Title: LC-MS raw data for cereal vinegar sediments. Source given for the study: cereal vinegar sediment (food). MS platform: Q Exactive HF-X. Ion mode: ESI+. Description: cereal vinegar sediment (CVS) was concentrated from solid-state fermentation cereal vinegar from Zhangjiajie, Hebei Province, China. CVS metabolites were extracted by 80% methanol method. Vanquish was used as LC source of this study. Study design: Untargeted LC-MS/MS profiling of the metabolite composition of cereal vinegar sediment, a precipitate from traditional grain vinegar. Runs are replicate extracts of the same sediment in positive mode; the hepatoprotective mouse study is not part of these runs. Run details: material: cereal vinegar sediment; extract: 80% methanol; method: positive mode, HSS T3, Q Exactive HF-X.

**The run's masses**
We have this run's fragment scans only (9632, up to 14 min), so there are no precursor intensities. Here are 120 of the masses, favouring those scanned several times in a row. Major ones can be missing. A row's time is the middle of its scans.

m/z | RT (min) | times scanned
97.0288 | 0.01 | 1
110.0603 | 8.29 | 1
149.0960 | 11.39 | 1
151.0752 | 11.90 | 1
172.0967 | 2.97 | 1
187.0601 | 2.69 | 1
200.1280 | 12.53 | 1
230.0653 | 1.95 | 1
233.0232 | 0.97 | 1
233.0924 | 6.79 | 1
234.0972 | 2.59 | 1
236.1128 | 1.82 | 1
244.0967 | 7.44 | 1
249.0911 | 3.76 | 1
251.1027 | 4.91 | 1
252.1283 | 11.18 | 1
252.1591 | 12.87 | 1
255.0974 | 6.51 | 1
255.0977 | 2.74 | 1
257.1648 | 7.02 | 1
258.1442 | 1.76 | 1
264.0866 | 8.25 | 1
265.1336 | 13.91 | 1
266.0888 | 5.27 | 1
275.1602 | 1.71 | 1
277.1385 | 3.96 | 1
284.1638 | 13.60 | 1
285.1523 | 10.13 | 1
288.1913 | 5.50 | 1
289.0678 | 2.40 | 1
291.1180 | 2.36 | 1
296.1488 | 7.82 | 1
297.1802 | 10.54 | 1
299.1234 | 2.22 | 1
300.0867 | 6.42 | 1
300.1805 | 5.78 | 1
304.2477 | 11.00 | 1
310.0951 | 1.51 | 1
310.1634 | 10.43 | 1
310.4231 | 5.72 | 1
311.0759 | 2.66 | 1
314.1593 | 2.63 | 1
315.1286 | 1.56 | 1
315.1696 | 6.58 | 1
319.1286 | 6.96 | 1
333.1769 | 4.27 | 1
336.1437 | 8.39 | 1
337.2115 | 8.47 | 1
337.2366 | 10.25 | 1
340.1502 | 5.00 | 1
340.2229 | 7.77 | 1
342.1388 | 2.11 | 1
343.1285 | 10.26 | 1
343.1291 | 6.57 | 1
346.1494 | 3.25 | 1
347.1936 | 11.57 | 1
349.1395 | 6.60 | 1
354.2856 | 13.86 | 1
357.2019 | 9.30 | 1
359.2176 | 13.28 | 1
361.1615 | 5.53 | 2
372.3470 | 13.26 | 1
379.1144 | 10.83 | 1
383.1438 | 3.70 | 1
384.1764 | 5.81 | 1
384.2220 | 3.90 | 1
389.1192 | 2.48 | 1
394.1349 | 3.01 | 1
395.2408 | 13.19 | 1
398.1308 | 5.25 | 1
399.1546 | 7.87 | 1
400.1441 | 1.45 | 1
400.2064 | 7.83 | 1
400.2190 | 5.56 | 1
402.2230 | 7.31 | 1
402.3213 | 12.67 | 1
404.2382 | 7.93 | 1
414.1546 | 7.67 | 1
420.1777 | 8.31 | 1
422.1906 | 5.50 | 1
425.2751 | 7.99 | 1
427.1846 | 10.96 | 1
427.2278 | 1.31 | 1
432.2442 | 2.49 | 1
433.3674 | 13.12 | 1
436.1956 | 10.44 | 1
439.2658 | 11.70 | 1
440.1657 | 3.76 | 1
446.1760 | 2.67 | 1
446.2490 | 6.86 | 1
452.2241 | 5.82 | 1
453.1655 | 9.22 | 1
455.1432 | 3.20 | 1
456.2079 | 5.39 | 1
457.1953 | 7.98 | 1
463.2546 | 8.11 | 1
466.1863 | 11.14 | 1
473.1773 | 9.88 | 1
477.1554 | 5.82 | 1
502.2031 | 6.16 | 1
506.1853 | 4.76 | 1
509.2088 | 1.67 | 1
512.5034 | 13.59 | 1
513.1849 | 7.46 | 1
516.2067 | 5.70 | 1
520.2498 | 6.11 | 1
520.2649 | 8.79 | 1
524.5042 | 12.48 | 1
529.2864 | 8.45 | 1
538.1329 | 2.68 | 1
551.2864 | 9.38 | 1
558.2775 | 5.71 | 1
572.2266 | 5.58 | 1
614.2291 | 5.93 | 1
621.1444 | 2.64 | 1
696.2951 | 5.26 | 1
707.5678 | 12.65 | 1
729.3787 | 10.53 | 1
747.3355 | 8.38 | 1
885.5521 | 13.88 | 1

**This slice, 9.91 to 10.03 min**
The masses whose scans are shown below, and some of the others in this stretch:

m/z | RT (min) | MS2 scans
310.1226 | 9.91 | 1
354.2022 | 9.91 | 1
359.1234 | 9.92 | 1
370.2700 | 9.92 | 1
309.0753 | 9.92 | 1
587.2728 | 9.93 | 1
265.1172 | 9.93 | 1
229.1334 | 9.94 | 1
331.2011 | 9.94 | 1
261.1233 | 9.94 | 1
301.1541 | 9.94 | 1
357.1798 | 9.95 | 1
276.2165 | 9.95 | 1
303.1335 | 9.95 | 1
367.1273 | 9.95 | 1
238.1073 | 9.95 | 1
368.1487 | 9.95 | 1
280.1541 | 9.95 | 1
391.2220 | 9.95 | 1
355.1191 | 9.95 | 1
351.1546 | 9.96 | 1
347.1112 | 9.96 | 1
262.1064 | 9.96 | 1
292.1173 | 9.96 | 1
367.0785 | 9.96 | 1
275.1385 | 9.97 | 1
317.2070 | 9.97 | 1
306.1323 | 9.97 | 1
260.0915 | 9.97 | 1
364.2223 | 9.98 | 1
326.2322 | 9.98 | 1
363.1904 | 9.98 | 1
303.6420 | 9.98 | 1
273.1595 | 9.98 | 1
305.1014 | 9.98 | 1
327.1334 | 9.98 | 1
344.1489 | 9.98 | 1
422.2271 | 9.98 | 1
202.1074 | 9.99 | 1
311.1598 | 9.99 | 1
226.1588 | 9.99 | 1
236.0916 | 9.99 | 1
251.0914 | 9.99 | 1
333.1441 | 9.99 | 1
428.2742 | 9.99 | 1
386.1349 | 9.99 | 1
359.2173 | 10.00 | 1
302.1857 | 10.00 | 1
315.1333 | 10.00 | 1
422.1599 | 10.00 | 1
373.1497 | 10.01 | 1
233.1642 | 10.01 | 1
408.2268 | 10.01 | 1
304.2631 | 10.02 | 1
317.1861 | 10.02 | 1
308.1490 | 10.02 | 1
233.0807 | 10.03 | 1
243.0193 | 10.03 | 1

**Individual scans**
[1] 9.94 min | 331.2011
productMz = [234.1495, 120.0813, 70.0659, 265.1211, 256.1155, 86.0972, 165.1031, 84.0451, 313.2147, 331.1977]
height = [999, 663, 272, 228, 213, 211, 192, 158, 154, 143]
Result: Candidate ion formulas, none certain: C19H27N2O3+, score 0.60. Top candidate: [M+H]+ of C19H26N2O3. Under C19H27N2O3+: assigned product ions: 234.1495 C14H20NO2+, 165.1031 C9H13N2O+, 120.0813 C8H10N+, 86.0972 C5H12N+, 84.0451 C4H6NO+, 70.0659 C4H8N+.

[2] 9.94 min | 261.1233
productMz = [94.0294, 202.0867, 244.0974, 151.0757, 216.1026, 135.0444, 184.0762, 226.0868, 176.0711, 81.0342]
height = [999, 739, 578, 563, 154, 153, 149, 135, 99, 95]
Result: Ion formula C14H17N2O3+; adduct and structure open.
Annotated peaks:
- 81.0342 C5H5O+
- 94.0294 C5H4NO+
- 135.0444 C8H7O2+
- 151.0757 C9H11O2+
- 176.0711 C10H10NO2+ loss of C4H7NO
- 184.0762 C12H10NO+ loss of C2H7NO2
- 202.0867 C12H12NO2+ loss of C2H5NO
- 216.1026 C13H14NO2+ loss of CH3NO
- 226.0868 C14H12NO2+ loss of H2O + NH3
- 244.0974 C14H14NO3+ loss of NH3

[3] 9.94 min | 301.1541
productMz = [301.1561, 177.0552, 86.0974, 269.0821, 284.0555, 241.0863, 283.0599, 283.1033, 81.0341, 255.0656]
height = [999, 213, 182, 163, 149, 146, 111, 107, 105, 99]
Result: Ion formula probably C17H21N2O3+.
Annotated peaks:
- 81.0341 C5H5O+
- 86.0974 C5H12N+
- 177.0552 C10H9O3+
- 241.0863 C15H13O3+ loss of C2H8N2
- 301.1561 C17H21N2O3+ (precursor)

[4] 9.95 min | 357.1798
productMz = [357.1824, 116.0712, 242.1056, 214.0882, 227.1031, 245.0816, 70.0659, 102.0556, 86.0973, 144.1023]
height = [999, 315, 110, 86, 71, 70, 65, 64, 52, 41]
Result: C20H25N2O4+; most likely C20H24N2O4 as [M+H]+. No structure assigned.
Annotated peaks:
- 70.0659 C4H8N+
- 86.0973 C5H12N+
- 102.0556 C4H8NO2+
- 116.0712 C5H10NO2+
- 144.1023 C7H14NO2+
- 214.0882 C13H12NO2+
- 227.1031 C10H15N2O4+
- 242.1056 C14H14N2O2+•
- 245.0816 C14H13O4+
- 357.1824 C20H25N2O4+ (precursor)

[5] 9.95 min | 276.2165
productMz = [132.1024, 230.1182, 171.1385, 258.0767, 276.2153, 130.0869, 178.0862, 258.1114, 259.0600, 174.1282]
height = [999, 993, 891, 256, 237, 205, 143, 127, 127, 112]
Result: C14H30NO4+; most likely C14H29NO4 as [M+H]+. No structure assigned.
Annotated peaks:
- 130.0869 C6H12NO2+
- 132.1024 C6H14NO2+
- 171.1385 C10H19O2+
- 174.1282 C12H16N+
- 276.2153 C14H30NO4+ (precursor)

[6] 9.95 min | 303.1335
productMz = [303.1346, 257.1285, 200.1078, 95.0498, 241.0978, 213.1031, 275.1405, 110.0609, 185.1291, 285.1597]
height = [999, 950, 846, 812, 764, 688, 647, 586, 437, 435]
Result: Ion formula C16H19N2O4+; adduct and structure open. Possibly formed in the source.
Annotated peaks:
- 95.0498 C6H7O+
- 110.0609 C6H8NO+
- 200.1078 C13H14NO+
- 213.1031 C13H13N2O+ loss of C3H6O3
- 241.0978 C14H13N2O2+ loss of C2H6O2
- 275.1405 C15H19N2O3+ loss of CO
- 303.1346 C16H19N2O4+ (precursor)

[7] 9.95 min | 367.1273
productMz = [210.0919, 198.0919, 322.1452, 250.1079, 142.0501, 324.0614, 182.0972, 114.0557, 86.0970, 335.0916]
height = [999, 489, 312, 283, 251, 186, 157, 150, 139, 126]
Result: Small ions: 142.0501 C6H8NO3+, 114.0557 C5H8NO2+, 86.0970 C5H12N+.

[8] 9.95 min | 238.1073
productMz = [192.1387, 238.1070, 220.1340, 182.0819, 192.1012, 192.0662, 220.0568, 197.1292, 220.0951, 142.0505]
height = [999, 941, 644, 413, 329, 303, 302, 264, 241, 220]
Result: Ion formula probably C12H16NO4+.

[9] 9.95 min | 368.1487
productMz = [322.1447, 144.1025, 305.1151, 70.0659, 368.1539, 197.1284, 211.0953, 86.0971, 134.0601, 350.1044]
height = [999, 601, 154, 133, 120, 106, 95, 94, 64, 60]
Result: Ion formula probably C21H22NO5+.
Annotated peaks:
- 70.0659 C4H8N+
- 86.0971 C5H12N+
- 134.0601 C8H8NO+
- 144.1025 C7H14NO2+
- 322.1447 C20H20NO3+ loss of CH2O2
- 368.1539 C21H22NO5+ (precursor)

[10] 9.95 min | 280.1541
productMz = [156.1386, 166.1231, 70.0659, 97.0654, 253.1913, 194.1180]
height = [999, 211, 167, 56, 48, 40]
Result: Ion formula probably C15H22NO4+.
Annotated peaks:
- 70.0659 C4H8N+
- 97.0654 C6H9O+
- 156.1386 C9H18NO+
- 166.1231 C10H16NO+
- 194.1180 C11H16NO2+ loss of C4H6O2

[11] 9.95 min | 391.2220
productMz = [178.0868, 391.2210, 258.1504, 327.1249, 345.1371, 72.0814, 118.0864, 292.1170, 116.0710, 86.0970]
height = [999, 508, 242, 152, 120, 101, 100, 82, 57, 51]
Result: Candidate ion formulas, none certain: C21H31N2O5+, score 0.33. Small ions: 118.0864 C5H12NO2+, 116.0710 C5H10NO2+, 86.0970 C5H12N+, 72.0814 C4H10N+.

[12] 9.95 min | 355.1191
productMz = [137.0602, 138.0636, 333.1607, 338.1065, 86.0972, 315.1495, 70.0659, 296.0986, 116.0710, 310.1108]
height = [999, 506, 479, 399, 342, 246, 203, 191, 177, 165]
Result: Small ions: 116.0710 C5H10NO2+, 86.0972 C5H12N+, 70.0659 C4H8N+. Often a marker: 86.0972 (leucine or isoleucine immonium), 70.0659 (proline immonium); isomers are possible.

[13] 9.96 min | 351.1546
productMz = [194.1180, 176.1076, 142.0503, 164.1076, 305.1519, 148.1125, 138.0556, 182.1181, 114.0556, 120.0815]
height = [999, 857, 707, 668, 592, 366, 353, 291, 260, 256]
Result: Ion formula probably C17H23N2O6+.
Annotated peaks:
- 114.0556 C5H8NO2+
- 120.0815 C8H10N+
- 138.0556 C7H8NO2+
- 142.0503 C6H8NO3+
- 148.1125 C10H14N+
- 164.1076 C10H14NO+
- 176.1076 C11H14NO+
- 182.1181 C10H16NO2+
- 194.1180 C11H16NO2+
- 305.1519 C16H21N2O4+ loss of CH2O2

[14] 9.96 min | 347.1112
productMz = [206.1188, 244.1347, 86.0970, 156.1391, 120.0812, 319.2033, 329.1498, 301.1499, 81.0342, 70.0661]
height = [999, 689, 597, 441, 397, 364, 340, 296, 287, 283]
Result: Small ions: 156.1391 C9H18NO+, 120.0812 C8H10N+, 86.0970 C5H12N+, 81.0342 C5H5O+. Often a marker: 120.0812 (phenylalanine immonium), 86.0970 (leucine or isoleucine immonium); isomers are possible.

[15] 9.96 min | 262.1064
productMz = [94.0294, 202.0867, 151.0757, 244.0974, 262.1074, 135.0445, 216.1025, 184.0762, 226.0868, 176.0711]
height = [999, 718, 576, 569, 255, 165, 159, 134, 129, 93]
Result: Ion formula probably C14H16NO4+. This ion alone may not settle the call.
Annotated peaks:
- 94.0294 C5H4NO+
- 135.0445 C8H7O2+
- 151.0757 C9H11O2+
- 176.0711 C10H10NO2+ loss of C4H6O2
- 184.0762 C12H10NO+ loss of C2H6O3
- 202.0867 C12H12NO2+ loss of C2H4O2
- 216.1025 C13H14NO2+ loss of CH2O2
- 226.0868 C14H12NO2+ loss of 2 H2O
- 244.0974 C14H14NO3+ loss of H2O
- 262.1074 C14H16NO4+ (precursor)

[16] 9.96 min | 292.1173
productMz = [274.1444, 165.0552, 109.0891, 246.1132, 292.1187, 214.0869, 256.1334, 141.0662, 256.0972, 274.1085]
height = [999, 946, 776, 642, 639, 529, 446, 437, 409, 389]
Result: Reads as calcium adduct ion (CaC9H22N3O5+).

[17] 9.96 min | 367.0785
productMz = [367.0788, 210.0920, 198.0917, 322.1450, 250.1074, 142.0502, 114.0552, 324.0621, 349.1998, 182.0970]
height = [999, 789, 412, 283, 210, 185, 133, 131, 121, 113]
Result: Small ions: 142.0502 C6H8NO3+, 114.0552 C5H8NO2+.

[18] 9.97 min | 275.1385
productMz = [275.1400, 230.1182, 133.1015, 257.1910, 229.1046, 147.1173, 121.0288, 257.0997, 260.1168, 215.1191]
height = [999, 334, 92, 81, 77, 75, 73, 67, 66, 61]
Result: Ion formula probably C15H19N2O3+.
Annotated peaks:
- 121.0288 C7H5O2+
- 133.1015 C10H13+
- 147.1173 C11H15+
- 215.1191 C13H15N2O+ loss of C2H4O2
- 230.1182 C14H16NO2+ loss of CH3NO
- 260.1168 C14H16N2O3+•
- 275.1400 C15H19N2O3+ (precursor)

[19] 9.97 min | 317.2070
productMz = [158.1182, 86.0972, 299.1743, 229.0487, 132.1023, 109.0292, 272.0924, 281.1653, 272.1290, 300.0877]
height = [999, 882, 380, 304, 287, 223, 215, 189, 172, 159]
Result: C15H29N2O5+; most likely C15H28N2O5 as [M+H]+. No structure assigned. Likely class: Carboxylic acids and derivatives.
Annotated peaks:
- 86.0972 C5H12N+
- 109.0292 C6H5O2+
- 132.1023 C6H14NO2+
- 158.1182 C8H16NO2+
- 299.1743 C15H25NO5+•

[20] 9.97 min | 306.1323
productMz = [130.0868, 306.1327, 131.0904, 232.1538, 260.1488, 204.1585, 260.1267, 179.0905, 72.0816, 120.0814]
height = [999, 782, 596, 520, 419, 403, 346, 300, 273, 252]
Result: Small ions: 130.0868 C6H12NO2+, 120.0814 C8H10N+, 72.0816 C4H10N+. Often a marker: 120.0814 (phenylalanine immonium); isomers are possible.

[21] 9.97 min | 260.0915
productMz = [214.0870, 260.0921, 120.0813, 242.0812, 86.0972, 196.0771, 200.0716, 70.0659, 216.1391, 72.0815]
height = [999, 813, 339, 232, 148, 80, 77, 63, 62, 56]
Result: C14H14NO4+; most likely C14H13NO4 as [M+H]+. No structure assigned.
Annotated peaks:
- 70.0659 C4H8N+
- 120.0813 C8H10N+
- 196.0771 C13H10NO+ loss of CH2O2 + H2O
- 200.0716 C12H10NO2+ loss of C2H4O2
- 214.0870 C13H12NO2+ loss of CH2O2
- 260.0921 C14H14NO4+ (precursor)

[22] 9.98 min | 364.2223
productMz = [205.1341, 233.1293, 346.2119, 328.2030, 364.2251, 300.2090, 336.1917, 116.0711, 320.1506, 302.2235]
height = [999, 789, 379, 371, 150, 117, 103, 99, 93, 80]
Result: C19H30N3O4+; most likely C19H29N3O4 as [M+H]+. No structure assigned.
Annotated peaks:
- 116.0711 C5H10NO2+
- 205.1341 C12H17N2O+
- 233.1293 C13H17N2O2+
- 300.2090 C18H26N3O+ loss of CH2O2 + H2O
- 302.2235 C18H28N3O+ loss of CH2O3
- 328.2030 C19H26N3O2+ loss of 2 H2O
- 364.2251 C19H30N3O4+ (precursor)

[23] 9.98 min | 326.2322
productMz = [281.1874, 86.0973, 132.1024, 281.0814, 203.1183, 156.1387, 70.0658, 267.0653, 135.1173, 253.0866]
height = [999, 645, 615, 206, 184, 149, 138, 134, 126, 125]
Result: C18H32NO4+; most likely C18H31NO4 as [M+H]+. No structure assigned. Likely class: Carboxylic acids and derivatives.
Annotated peaks:
- 70.0658 C4H8N+
- 86.0973 C5H12N+
- 132.1024 C6H14NO2+
- 135.1173 C10H15+
- 156.1387 C9H18NO+

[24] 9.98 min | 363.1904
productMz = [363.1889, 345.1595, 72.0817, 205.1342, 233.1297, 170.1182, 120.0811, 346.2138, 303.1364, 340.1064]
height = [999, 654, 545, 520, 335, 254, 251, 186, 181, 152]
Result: Small ions: 170.1182 C9H16NO2+, 120.0811 C8H10N+. Often a marker: 120.0811 (phenylalanine immonium); isomers are possible.

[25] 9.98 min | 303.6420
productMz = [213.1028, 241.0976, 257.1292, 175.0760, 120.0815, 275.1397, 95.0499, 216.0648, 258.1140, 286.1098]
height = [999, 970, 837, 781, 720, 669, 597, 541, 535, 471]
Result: Small ions: 95.0499 C6H7O+.

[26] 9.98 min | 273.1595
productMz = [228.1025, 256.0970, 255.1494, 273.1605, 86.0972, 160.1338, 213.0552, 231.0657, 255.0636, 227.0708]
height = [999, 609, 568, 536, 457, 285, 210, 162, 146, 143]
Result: Ion formula probably C16H21N2O2+.
Annotated peaks:
- 86.0972 C5H12N+
- 228.1025 C14H14NO2+ loss of C2H7N
- 255.1494 C16H19N2O+ loss of H2O
- 273.1605 C16H21N2O2+ (precursor)

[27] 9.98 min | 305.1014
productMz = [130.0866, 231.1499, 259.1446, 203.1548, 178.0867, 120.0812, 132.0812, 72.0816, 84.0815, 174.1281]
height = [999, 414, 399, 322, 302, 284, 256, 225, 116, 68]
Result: Small ions: 132.0812 C9H10N+, 130.0866 C6H12NO2+, 120.0812 C8H10N+, 84.0815 C5H10N+, 72.0816 C4H10N+. Often a marker: 120.0812 (phenylalanine immonium); isomers are possible.

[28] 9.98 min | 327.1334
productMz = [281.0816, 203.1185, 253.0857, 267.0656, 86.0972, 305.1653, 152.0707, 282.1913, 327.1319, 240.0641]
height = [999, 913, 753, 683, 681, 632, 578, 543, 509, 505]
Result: Small ions: 86.0972 C5H12N+. Often a marker: 86.0972 (leucine or isoleucine immonium); isomers are possible.

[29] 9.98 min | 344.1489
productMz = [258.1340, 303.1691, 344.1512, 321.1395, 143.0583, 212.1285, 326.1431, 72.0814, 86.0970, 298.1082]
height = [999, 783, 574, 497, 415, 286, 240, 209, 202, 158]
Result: Ion formula probably C19H22NO5+. This ion alone may not settle the call.

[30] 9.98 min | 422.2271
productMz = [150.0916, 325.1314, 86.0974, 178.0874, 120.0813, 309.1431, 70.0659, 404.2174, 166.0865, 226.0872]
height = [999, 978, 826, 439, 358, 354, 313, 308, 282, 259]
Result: Small ions: 150.0916 C9H12NO+, 120.0813 C8H10N+, 70.0659 C4H8N+. Often a marker: 120.0813 (phenylalanine immonium), 70.0659 (proline immonium); isomers are possible.

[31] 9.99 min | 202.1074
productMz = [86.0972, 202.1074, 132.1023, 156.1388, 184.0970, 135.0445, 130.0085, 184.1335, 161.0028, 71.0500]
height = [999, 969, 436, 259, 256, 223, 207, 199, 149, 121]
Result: C9H16NO4+; most likely C9H15NO4 as [M+H]+. No structure assigned.
Annotated peaks:
- 71.0500 C4H7O+
- 86.0972 C5H12N+
- 132.1023 C6H14NO2+ loss of C3H2O2
- 135.0445 C8H7O2+
- 184.0970 C9H14NO3+ loss of H2O
- 202.1074 C9H16NO4+ (precursor)

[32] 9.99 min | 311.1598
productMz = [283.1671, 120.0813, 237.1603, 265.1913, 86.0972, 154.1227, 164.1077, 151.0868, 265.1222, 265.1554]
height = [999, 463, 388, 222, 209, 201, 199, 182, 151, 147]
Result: Candidate ion formulas, none certain: C15H23N2O5+, score 0.87. Top candidate: [M+H]+ of C15H22N2O5. Under C15H23N2O5+: peaks explained: 283.1671 C14H23N2O4+, 265.1554 C14H21N2O3+, 237.1603 C13H21N2O2+, 164.1077 C10H14NO+, 154.1227 C9H16NO+, 151.0868 C8H11N2O+, 120.0813 C8H10N+, 86.0972 C5H12N+. Losses from the precursor: CO to 283.1671, CH2O2 to 265.1554, C2H2O3 to 237.1603.

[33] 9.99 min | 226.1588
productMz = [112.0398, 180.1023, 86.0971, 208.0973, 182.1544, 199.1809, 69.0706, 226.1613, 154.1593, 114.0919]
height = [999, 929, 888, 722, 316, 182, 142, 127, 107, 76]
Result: Small ions: 86.0971 C5H12N+, 69.0706 C5H9+. Often a marker: 86.0971 (leucine or isoleucine immonium); isomers are possible.

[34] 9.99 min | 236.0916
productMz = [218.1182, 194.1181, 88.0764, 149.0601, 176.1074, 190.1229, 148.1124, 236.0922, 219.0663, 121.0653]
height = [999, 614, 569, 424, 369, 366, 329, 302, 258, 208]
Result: Ion formula probably C12H14NO4+.
Annotated peaks:
- 88.0764 C4H10NO+
- 121.0653 C8H9O+
- 148.1124 C10H14N+ loss of C2O4
- 149.0601 C9H9O2+ loss of C3H5NO2
- 219.0663 C12H11O4+ loss of NH3
- 236.0922 C12H14NO4+ (precursor)

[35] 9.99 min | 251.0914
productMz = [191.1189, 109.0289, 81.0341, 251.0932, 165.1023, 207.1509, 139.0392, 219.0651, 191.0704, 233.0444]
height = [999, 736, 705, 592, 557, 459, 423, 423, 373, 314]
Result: Losses from the precursor: C2H4O2 to 191.0704. Small ions: 139.0392 C7H7O3+, 109.0289 C6H5O2+, 81.0341 C5H5O+.

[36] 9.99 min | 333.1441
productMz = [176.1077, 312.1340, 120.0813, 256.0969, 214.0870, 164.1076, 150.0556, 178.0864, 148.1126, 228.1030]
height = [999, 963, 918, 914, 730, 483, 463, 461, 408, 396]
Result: Ion formula probably C17H21N2O5+.
Annotated peaks:
- 120.0813 C8H10N+
- 148.1126 C10H14N+
- 150.0556 C8H8NO2+
- 164.1076 C10H14NO+
- 176.1077 C11H14NO+
- 178.0864 C10H12NO2+
- 214.0870 C13H12NO2+
- 228.1030 C14H14NO2+

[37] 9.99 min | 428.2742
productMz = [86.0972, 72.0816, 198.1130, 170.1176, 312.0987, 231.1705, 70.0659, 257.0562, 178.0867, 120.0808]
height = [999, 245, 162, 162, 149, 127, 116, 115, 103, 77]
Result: Small ions: 120.0808 C8H10N+, 86.0972 C5H12N+, 72.0816 C4H10N+, 70.0659 C4H8N+. Often a marker: 86.0972 (leucine or isoleucine immonium); isomers are possible.

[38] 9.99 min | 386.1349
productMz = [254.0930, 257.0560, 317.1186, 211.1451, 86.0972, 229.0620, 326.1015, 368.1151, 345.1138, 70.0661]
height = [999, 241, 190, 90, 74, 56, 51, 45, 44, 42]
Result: Ion formula probably C19H20N3O6+.
Annotated peaks:
- 70.0661 C4H8N+
- 86.0972 C5H12N+
- 229.0620 C12H9N2O3+
- 254.0930 C14H12N3O2+
- 257.0560 C13H9N2O4+

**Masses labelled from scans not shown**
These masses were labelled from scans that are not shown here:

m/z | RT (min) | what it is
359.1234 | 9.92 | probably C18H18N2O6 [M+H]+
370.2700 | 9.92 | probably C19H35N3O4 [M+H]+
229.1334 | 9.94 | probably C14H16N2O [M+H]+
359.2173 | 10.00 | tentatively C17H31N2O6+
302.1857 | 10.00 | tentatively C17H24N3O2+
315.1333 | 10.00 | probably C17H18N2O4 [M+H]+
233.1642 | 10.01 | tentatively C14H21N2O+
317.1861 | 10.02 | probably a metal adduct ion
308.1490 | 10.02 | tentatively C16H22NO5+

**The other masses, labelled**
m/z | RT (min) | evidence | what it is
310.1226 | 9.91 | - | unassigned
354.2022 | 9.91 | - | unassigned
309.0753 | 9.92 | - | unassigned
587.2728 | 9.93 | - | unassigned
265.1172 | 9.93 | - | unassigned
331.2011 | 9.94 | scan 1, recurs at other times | unassigned (perhaps background, or a peak's tail)
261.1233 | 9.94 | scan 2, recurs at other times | C14H17N2O3+ (perhaps background, or a peak's tail)
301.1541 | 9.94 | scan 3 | tentatively C17H21N2O3+
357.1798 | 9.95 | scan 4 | probably C20H24N2O4 [M+H]+
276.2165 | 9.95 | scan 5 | probably C14H29NO4 [M+H]+
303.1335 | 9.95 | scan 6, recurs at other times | C16H19N2O4+ (perhaps background, or a peak's tail)
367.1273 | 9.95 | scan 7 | unassigned
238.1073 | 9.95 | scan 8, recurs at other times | tentatively C12H16NO4+ (perhaps background, or a peak's tail)
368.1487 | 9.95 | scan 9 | tentatively C21H22NO5+
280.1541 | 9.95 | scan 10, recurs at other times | tentatively C15H22NO4+ (perhaps background, or a peak's tail)
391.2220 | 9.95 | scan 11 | unassigned
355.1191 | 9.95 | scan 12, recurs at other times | unassigned (perhaps background, or a peak's tail)
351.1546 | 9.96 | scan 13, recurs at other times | tentatively C17H23N2O6+ (perhaps background, or a peak's tail)
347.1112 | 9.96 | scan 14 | unassigned
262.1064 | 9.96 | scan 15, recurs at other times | tentatively C14H16NO4+ (perhaps background, or a peak's tail)
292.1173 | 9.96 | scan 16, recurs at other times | probably a calcium adduct ion (perhaps background, or a peak's tail)
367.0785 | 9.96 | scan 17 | unassigned
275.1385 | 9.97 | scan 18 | tentatively C15H19N2O3+
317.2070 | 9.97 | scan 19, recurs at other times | probably C15H28N2O5 [M+H]+ (perhaps background, or a peak's tail)
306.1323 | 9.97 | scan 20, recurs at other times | unassigned (perhaps background, or a peak's tail)
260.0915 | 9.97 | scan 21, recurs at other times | probably C14H13NO4 [M+H]+ (perhaps background, or a peak's tail)
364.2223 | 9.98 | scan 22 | probably C19H29N3O4 [M+H]+
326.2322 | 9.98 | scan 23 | probably C18H31NO4 [M+H]+
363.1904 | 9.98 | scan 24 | unassigned
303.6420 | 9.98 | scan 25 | unassigned
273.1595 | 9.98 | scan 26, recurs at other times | tentatively C16H21N2O2+ (perhaps background, or a peak's tail)
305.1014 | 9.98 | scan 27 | unassigned
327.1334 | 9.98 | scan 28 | unassigned
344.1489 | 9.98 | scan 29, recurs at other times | tentatively C19H22NO5+ (perhaps background, or a peak's tail)
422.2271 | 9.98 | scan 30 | unassigned
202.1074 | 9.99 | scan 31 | probably C9H15NO4 [M+H]+
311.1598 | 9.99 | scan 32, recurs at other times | unassigned (perhaps background, or a peak's tail)
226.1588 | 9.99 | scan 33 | unassigned
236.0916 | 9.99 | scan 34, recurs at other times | tentatively C12H14NO4+ (perhaps background, or a peak's tail)
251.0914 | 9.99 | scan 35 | unassigned
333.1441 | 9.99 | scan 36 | tentatively C17H21N2O5+
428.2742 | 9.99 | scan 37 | unassigned
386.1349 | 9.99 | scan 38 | tentatively C19H20N3O6+
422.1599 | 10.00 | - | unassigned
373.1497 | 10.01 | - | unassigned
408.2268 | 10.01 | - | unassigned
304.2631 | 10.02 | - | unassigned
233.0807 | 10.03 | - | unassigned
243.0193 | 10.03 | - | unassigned